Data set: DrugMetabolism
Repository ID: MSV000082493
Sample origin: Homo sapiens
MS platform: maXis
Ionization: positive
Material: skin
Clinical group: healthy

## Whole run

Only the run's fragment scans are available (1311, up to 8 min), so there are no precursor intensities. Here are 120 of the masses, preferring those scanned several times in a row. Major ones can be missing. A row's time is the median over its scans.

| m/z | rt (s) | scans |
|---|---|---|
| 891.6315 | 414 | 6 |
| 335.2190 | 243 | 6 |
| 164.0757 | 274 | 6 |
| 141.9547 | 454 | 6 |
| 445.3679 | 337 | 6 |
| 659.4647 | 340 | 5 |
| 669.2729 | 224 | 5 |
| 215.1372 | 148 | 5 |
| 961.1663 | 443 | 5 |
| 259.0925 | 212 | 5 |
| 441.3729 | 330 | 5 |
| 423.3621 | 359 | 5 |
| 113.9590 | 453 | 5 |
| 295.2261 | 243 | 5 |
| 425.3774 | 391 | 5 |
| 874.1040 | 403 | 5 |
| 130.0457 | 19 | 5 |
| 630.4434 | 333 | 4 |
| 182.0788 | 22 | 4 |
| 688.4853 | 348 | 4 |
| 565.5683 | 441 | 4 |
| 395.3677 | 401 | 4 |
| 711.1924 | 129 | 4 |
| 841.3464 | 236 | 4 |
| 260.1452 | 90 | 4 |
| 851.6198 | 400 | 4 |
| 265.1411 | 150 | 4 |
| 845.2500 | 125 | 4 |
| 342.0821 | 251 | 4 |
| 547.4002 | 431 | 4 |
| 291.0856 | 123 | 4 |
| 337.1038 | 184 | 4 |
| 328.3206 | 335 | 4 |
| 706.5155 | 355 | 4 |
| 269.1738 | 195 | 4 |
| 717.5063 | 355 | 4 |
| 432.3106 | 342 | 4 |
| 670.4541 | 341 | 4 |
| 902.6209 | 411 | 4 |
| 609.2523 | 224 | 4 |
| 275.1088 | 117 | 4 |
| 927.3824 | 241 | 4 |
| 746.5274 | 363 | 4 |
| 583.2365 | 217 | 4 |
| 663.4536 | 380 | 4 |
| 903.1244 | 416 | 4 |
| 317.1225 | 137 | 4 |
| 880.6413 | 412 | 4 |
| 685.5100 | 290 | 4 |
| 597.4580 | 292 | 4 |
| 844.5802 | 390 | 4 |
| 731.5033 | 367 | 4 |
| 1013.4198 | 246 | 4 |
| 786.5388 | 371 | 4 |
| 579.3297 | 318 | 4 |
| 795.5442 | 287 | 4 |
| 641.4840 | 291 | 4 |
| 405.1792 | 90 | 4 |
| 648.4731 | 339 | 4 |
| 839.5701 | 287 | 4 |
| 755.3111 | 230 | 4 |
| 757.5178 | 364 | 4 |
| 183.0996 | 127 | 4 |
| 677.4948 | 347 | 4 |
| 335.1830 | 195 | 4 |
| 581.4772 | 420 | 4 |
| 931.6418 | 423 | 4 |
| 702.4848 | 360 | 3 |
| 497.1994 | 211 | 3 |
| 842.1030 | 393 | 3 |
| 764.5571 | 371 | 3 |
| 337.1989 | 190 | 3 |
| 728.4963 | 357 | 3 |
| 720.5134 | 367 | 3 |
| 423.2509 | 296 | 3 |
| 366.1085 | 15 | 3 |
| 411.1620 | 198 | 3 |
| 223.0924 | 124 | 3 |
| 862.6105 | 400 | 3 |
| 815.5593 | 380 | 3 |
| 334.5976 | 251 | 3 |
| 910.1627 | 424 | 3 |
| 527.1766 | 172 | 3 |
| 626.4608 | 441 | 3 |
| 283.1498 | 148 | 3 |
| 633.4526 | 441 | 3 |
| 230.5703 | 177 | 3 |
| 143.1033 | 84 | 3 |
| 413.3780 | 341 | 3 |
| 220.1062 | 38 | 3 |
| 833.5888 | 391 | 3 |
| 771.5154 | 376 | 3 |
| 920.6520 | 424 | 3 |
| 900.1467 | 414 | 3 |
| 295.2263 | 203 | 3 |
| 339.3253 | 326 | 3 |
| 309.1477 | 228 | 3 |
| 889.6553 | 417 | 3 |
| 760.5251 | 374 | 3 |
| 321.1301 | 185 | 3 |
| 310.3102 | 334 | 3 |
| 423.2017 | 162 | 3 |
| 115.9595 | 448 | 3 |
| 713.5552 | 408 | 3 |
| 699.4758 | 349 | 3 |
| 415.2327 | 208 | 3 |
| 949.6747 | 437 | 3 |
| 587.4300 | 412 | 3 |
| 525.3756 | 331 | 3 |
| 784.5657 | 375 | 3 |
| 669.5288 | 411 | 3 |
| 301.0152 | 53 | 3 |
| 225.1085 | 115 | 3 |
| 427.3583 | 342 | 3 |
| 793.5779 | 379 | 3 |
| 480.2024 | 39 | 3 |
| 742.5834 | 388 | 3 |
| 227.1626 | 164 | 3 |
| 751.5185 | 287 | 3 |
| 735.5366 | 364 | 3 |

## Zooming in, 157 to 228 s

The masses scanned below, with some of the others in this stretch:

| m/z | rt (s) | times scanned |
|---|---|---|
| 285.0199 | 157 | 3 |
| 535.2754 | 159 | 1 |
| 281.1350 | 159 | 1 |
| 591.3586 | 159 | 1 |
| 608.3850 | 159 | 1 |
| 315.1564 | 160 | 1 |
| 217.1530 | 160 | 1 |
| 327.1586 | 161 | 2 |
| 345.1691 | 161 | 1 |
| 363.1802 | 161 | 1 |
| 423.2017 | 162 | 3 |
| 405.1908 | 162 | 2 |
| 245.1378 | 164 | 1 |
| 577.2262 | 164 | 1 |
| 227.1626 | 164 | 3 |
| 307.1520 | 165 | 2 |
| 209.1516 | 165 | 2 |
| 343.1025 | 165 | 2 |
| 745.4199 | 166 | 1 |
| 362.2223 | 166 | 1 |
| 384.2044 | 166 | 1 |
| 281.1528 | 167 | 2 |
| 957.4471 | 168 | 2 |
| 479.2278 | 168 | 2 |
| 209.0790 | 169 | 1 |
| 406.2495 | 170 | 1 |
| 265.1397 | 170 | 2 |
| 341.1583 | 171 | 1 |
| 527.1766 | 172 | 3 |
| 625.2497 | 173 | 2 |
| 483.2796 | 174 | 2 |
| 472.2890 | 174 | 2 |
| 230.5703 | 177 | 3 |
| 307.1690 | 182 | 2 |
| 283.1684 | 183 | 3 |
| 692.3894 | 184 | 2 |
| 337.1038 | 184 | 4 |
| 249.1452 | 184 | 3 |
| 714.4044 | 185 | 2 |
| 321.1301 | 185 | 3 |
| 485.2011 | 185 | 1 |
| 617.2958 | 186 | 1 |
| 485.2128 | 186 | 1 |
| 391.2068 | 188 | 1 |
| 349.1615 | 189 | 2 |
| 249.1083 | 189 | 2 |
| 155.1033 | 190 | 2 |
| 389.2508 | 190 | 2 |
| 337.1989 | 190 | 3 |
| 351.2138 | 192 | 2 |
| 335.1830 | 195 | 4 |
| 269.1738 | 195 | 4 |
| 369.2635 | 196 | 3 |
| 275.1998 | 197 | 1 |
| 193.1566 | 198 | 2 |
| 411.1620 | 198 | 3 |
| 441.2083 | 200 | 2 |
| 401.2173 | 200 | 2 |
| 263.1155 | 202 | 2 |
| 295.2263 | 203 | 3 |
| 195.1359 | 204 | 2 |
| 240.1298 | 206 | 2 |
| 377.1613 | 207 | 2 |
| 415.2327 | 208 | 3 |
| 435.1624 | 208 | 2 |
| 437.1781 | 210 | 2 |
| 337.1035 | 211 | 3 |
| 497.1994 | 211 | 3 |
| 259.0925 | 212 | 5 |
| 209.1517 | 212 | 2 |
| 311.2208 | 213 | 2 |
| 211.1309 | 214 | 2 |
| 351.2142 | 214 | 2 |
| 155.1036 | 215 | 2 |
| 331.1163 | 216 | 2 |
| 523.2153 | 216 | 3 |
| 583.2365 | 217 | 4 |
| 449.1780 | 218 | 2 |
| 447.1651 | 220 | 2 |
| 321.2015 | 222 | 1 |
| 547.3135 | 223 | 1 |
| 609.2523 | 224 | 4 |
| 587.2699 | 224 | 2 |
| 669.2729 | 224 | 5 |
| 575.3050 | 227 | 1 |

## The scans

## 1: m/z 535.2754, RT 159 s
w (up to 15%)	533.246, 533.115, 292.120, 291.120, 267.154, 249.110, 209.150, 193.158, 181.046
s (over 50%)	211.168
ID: Likely formula C25H42O12 ([M+H]+, ion C25H43O12+). Likely class: Fatty Acyls.
Assigned peaks:
m/z 291.120 C16H19O5+
m/z 249.110 C14H17O4+
m/z 211.168 C13H23O2+
m/z 193.158 C13H21O+

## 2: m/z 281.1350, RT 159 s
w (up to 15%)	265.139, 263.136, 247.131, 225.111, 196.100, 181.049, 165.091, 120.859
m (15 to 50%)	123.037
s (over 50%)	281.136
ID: Best ion formula, uncertain: C15H21O5+. A better scan would help confirm this.

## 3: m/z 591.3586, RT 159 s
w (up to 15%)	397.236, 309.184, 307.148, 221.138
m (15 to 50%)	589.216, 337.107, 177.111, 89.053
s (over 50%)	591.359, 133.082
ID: The ion is C26H55O14+. A better scan would help confirm this. Some main peaks are unassigned, so the spectrum may be mixed.

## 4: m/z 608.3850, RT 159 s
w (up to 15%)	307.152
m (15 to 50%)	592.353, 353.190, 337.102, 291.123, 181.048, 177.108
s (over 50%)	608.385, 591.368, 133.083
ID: Best ion formula, uncertain: C26H58NO14+. A better scan would help confirm this. Some main peaks are unassigned, so the spectrum may be mixed.

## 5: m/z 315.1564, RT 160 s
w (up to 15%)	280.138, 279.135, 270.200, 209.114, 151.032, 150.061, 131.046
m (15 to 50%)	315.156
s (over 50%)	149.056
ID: The ion is C19H23O4+. A better scan would help confirm this. Some main peaks are unassigned, so the spectrum may be mixed.

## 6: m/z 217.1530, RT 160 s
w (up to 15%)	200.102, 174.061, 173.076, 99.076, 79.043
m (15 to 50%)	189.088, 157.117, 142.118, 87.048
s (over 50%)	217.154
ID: Best ion formula, uncertain: C10H21N2O3+. A better scan would help confirm this.

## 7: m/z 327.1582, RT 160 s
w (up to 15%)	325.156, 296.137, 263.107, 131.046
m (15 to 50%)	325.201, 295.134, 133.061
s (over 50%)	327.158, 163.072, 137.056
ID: The ion is C20H23O4+. A better scan would help confirm this. Some main peaks are unassigned, so the spectrum may be mixed.

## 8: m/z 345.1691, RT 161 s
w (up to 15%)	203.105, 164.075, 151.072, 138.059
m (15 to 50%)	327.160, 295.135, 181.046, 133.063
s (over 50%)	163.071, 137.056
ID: The ion is C20H25O5+. A better scan would help confirm this. Some main peaks are unassigned, so the spectrum may be mixed.

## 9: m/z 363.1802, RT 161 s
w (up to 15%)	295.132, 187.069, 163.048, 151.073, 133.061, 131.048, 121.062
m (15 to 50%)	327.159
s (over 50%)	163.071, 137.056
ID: The ion is C20H27O6+. Some main peaks are unassigned, so the spectrum may be mixed.

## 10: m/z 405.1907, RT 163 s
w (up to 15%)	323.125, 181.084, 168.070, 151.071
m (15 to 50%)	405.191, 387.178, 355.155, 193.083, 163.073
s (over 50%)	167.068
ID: The ion is C22H29O7+. A better scan would help confirm this. Some main peaks are unassigned, so the spectrum may be mixed.

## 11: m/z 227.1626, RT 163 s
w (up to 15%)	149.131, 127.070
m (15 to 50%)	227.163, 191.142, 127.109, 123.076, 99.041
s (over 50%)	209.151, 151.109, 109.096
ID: Likely formula C13H22O3 ([M+H]+, ion C13H23O3+).

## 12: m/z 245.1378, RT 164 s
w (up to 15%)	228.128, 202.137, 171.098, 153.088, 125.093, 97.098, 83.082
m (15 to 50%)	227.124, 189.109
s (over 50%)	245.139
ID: Best ion formula, uncertain: C12H21O5+. A better scan would help confirm this.

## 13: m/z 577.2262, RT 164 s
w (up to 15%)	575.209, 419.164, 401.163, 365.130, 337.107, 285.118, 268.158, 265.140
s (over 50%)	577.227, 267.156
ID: Likely formula C27H38O12 ([M+Na]+, ion C27H38NaO12+). This ion alone may not settle the call.
Assigned peaks:
m/z 577.227 C27H38NaO12+ (precursor)
m/z 419.164 C20H28NaO8+
m/z 401.163 C15H29O12+
m/z 337.107 C11H22NaO10+
m/z 285.118 C10H21O9+

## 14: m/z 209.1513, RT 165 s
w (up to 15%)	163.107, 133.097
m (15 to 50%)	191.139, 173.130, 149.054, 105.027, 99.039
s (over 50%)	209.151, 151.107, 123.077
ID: Appears at about the same time as scan 11, and together they fit one molecule, C13H22O3, as [M+H]+ there and [M+H-H2O]+ here. That would make the ion C13H21O2+.

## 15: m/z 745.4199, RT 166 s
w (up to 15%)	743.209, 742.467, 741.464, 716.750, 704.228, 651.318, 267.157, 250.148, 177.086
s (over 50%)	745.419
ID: Best ion formula, uncertain: C32H66NaO17+. This ion alone may not settle the call.

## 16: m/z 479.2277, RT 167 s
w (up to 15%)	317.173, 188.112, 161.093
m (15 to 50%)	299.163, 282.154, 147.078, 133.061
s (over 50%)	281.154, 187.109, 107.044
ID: The ion is C25H35O9+. Likely class: Diarylheptanoids.
Assigned peaks:
m/z 317.173 C19H25O4+
m/z 299.163 C19H23O3+
m/z 281.154 C19H21O2+
m/z 187.109 C13H15O+

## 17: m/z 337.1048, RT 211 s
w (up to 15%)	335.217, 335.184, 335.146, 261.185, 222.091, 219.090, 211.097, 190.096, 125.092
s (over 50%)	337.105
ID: Best ion formula, uncertain: C18H18NaO5+. This ion alone may not settle the call.

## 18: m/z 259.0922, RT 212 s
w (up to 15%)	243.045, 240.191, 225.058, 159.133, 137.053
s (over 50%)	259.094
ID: Best ion formula, uncertain: C13H16NaO4+. A better scan would help confirm this.

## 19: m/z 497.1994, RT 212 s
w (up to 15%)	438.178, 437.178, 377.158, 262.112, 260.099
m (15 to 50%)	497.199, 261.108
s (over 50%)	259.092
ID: Best ion formula, uncertain: C22H34NaO11+. A better scan would help confirm this.
Assigned peaks:
m/z 497.199 C22H34NaO11+ (precursor)
m/z 261.108 C13H18NaO4+
m/z 259.092 C13H16NaO4+

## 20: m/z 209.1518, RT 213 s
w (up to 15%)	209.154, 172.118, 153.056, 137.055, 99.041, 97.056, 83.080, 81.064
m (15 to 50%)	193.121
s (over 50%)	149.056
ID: Best ion formula, uncertain: C13H21O2+. A better scan would help confirm this. Some main peaks are unassigned, so the spectrum may be mixed.

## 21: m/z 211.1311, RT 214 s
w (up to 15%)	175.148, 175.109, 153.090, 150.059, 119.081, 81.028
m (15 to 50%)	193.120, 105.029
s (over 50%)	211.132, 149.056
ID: The ion is C12H19O3+. A better scan would help confirm this. Some main peaks are unassigned, so the spectrum may be mixed.

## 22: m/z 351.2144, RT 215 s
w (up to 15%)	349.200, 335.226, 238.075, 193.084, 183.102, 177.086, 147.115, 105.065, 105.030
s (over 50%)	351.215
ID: Best ion formula, uncertain: C20H31O5+. A better scan would help confirm this.

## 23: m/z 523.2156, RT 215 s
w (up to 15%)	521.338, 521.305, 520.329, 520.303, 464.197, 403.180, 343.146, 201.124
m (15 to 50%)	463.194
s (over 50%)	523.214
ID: Best ion formula, uncertain: C24H36NaO11+. A better scan would help confirm this.

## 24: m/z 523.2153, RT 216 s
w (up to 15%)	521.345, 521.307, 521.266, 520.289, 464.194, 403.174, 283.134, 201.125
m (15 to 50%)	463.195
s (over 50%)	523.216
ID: Best ion formula, uncertain: C24H36NaO11+. A better scan would help confirm this.
Assigned peaks:
m/z 523.216 C24H36NaO11+ (precursor)
m/z 283.134 C18H19O3+

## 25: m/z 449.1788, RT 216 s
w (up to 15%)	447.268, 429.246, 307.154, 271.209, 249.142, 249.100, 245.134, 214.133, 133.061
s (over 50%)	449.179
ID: Not annotated.

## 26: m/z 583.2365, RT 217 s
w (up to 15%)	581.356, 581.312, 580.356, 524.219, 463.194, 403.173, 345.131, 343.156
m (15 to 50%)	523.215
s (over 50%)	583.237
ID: Best ion formula, uncertain: C26H40NaO13+. A better scan would help confirm this.
Assigned peaks:
m/z 583.237 C26H40NaO13+ (precursor)
m/z 403.173 C20H28NaO7+
m/z 345.131 C17H22NaO6+
m/z 343.156 C13H27O10+

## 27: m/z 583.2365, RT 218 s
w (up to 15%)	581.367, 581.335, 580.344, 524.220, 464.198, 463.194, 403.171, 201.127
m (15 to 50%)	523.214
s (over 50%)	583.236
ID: Best ion formula, uncertain: C26H40NaO13+.
Assigned peaks:
m/z 583.236 C26H40NaO13+ (precursor)
m/z 403.171 C20H28NaO7+
m/z 201.127 C14H17O+

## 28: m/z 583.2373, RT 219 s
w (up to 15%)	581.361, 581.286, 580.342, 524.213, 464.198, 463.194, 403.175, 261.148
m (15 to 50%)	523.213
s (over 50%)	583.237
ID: Best ion formula, uncertain: C26H40NaO13+. A better scan would help confirm this.
Assigned peaks:
m/z 583.237 C26H40NaO13+ (precursor)
m/z 523.213 C24H36NaO11+ (loss of C2H4O2)
m/z 403.175 C20H28NaO7+
m/z 261.148 C16H21O3+

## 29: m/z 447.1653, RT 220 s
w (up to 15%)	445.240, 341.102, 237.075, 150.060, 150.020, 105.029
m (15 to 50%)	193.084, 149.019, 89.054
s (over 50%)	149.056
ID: Best ion formula, uncertain: C23H27O9+. A better scan would help confirm this. Some main peaks are unassigned, so the spectrum may be mixed.

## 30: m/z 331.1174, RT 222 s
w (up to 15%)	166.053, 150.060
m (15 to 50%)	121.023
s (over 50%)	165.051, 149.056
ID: The ion is C18H19O6+. A better scan would help confirm this. Some main peaks are unassigned, so the spectrum may be mixed.

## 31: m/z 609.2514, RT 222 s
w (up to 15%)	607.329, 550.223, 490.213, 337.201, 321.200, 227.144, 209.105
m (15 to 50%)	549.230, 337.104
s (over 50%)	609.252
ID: Likely formula C28H42O13 ([M+Na]+, ion C28H42NaO13+). A better scan would help confirm this.
Assigned peaks:
m/z 609.252 C28H42NaO13+ (precursor)
m/z 321.200 C17H30NaO4+
m/z 227.144 C16H19O+

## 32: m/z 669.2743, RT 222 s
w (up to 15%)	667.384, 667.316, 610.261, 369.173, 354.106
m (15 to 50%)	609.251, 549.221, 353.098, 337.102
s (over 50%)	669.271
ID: Neutral losses: C2H4O2 to 609.251. Ranked ion formulas (unconfirmed): C32H45O15+ 0.24.

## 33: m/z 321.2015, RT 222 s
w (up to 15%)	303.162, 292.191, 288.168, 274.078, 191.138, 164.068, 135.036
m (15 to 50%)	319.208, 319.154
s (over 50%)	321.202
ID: Best ion formula, uncertain: C17H30NaO4+. This ion alone may not settle the call.

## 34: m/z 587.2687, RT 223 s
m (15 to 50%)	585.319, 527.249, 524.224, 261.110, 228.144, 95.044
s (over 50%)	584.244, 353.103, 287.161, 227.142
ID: Comes out with scan 31, and the two masses fit one molecule, C28H42O13, as [M+Na]+ there and [M+H]+ here. So this ion is probably C28H43O13+.
Assigned peaks:
m/z 527.249 C26H39O11+ (loss of C2H4O2)
m/z 353.103 C13H21O11+
m/z 287.161 C18H23O3+
m/z 261.110 C15H17O4+
m/z 227.142 C16H19O+

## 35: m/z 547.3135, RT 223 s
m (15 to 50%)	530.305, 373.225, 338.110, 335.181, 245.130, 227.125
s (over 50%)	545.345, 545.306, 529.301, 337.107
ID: Neutral losses: H2O to 529.301.

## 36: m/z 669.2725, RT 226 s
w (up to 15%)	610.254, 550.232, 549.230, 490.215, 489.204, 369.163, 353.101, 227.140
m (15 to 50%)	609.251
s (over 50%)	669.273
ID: Neutral losses: C2H4O2 to 609.251, C6H12O6 to 489.204.

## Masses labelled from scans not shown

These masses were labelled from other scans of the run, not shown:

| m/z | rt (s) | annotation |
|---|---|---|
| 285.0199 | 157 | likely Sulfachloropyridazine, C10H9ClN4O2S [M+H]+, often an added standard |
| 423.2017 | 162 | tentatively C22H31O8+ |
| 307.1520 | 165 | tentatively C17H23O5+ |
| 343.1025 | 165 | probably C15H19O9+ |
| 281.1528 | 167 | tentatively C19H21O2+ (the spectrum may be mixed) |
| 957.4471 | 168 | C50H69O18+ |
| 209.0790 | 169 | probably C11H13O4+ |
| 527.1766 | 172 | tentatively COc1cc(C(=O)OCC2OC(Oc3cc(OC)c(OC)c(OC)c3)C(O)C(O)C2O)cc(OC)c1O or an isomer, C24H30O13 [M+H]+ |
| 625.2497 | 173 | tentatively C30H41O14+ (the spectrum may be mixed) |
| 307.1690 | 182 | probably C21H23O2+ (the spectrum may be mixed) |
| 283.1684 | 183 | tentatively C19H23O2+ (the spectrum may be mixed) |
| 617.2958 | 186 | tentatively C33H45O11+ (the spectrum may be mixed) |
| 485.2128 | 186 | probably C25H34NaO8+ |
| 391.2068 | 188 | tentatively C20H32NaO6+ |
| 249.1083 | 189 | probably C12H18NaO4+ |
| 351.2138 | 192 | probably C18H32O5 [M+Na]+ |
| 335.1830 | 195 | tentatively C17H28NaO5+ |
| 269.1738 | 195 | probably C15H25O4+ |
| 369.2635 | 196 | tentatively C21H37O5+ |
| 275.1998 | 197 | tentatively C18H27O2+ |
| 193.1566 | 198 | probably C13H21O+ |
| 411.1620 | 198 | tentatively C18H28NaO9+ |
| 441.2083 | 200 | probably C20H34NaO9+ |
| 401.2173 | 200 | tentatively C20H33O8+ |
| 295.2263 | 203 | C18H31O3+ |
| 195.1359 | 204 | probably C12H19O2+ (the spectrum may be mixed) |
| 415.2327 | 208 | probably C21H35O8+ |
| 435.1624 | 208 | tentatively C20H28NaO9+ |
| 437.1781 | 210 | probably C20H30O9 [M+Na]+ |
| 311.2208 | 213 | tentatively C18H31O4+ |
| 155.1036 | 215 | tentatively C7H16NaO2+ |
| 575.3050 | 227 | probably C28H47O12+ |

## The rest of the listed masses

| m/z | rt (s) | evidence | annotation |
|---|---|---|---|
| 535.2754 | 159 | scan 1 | probably C25H42O12 [M+H]+ |
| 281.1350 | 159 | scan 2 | tentatively C15H21O5+ |
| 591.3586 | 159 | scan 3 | probably C26H55O14+ (the spectrum may be mixed), in a PEG-type series, so probably a contaminant |
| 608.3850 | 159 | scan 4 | tentatively C26H58NO14+ (the spectrum may be mixed) |
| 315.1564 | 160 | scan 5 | probably C19H23O4+ (the spectrum may be mixed) |
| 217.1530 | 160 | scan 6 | tentatively C10H21N2O3+ |
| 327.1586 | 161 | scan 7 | probably C20H23O4+ (the spectrum may be mixed) |
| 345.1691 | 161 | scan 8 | probably C20H25O5+ (the spectrum may be mixed) |
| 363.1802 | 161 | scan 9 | probably C20H27O6+ (the spectrum may be mixed) |
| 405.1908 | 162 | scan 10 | probably C22H29O7+ (the spectrum may be mixed) |
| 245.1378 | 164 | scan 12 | tentatively C12H21O5+ |
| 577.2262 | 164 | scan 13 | probably C27H38O12 [M+Na]+ |
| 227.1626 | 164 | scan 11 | probably C13H22O3 [M+H]+ |
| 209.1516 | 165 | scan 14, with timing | probably [M+H-H2O]+ of the molecule that gives 227.1626 (C13H22O3) |
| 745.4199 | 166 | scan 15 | tentatively C32H66NaO17+ |
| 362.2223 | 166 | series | probably an ethoxylated polymer, one of a series with steps of C2H4O |
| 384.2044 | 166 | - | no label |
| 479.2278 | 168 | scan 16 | C25H35O9+ |
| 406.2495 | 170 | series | probably an ethoxylated polymer, one of a series with steps of C2H4O |
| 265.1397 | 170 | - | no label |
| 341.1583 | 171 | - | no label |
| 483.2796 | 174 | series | probably an ethoxylated polymer, one of a series with steps of C2H4O |
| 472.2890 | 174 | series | probably an ethoxylated polymer, one of a series with steps of C2H4O |
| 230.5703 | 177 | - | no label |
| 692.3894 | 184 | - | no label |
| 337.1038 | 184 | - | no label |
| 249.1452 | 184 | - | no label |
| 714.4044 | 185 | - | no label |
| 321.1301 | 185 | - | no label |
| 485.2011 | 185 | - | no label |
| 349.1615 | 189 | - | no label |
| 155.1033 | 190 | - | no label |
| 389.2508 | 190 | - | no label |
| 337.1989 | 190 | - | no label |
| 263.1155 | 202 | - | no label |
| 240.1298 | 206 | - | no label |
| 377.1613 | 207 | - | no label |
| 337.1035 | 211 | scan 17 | tentatively C18H18NaO5+ |
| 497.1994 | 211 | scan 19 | tentatively C22H34NaO11+ |
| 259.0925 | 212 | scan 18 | tentatively C13H16NaO4+ |
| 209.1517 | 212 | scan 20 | tentatively C13H21O2+ (the spectrum may be mixed) |
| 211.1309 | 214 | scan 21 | probably C12H19O3+ (the spectrum may be mixed) |
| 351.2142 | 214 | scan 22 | tentatively C20H31O5+ |
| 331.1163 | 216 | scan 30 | probably C18H19O6+ (the spectrum may be mixed) |
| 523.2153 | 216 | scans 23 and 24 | tentatively C24H36NaO11+ |
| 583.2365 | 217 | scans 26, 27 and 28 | tentatively C26H40NaO13+ |
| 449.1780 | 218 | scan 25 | no label |
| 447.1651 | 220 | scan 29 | tentatively C23H27O9+ (the spectrum may be mixed) |
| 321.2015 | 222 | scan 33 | tentatively C17H30NaO4+ |
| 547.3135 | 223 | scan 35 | no label |
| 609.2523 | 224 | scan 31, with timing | probably [M+Na]+ of the molecule that gives 587.2699 (C28H42O13) |
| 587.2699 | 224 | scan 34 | probably C28H42O13 [M+H]+ |
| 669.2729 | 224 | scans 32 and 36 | no label |

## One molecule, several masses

- At 164 s, 2 masses probably come from one molecule, C13H22O3: 227.1626 [M+H]+ and 209.1516 [M+H-H2O]+.
- At 224 s, 2 masses probably come from one molecule, C28H42O13: 587.2699 [M+H]+ and 609.2523 [M+Na]+.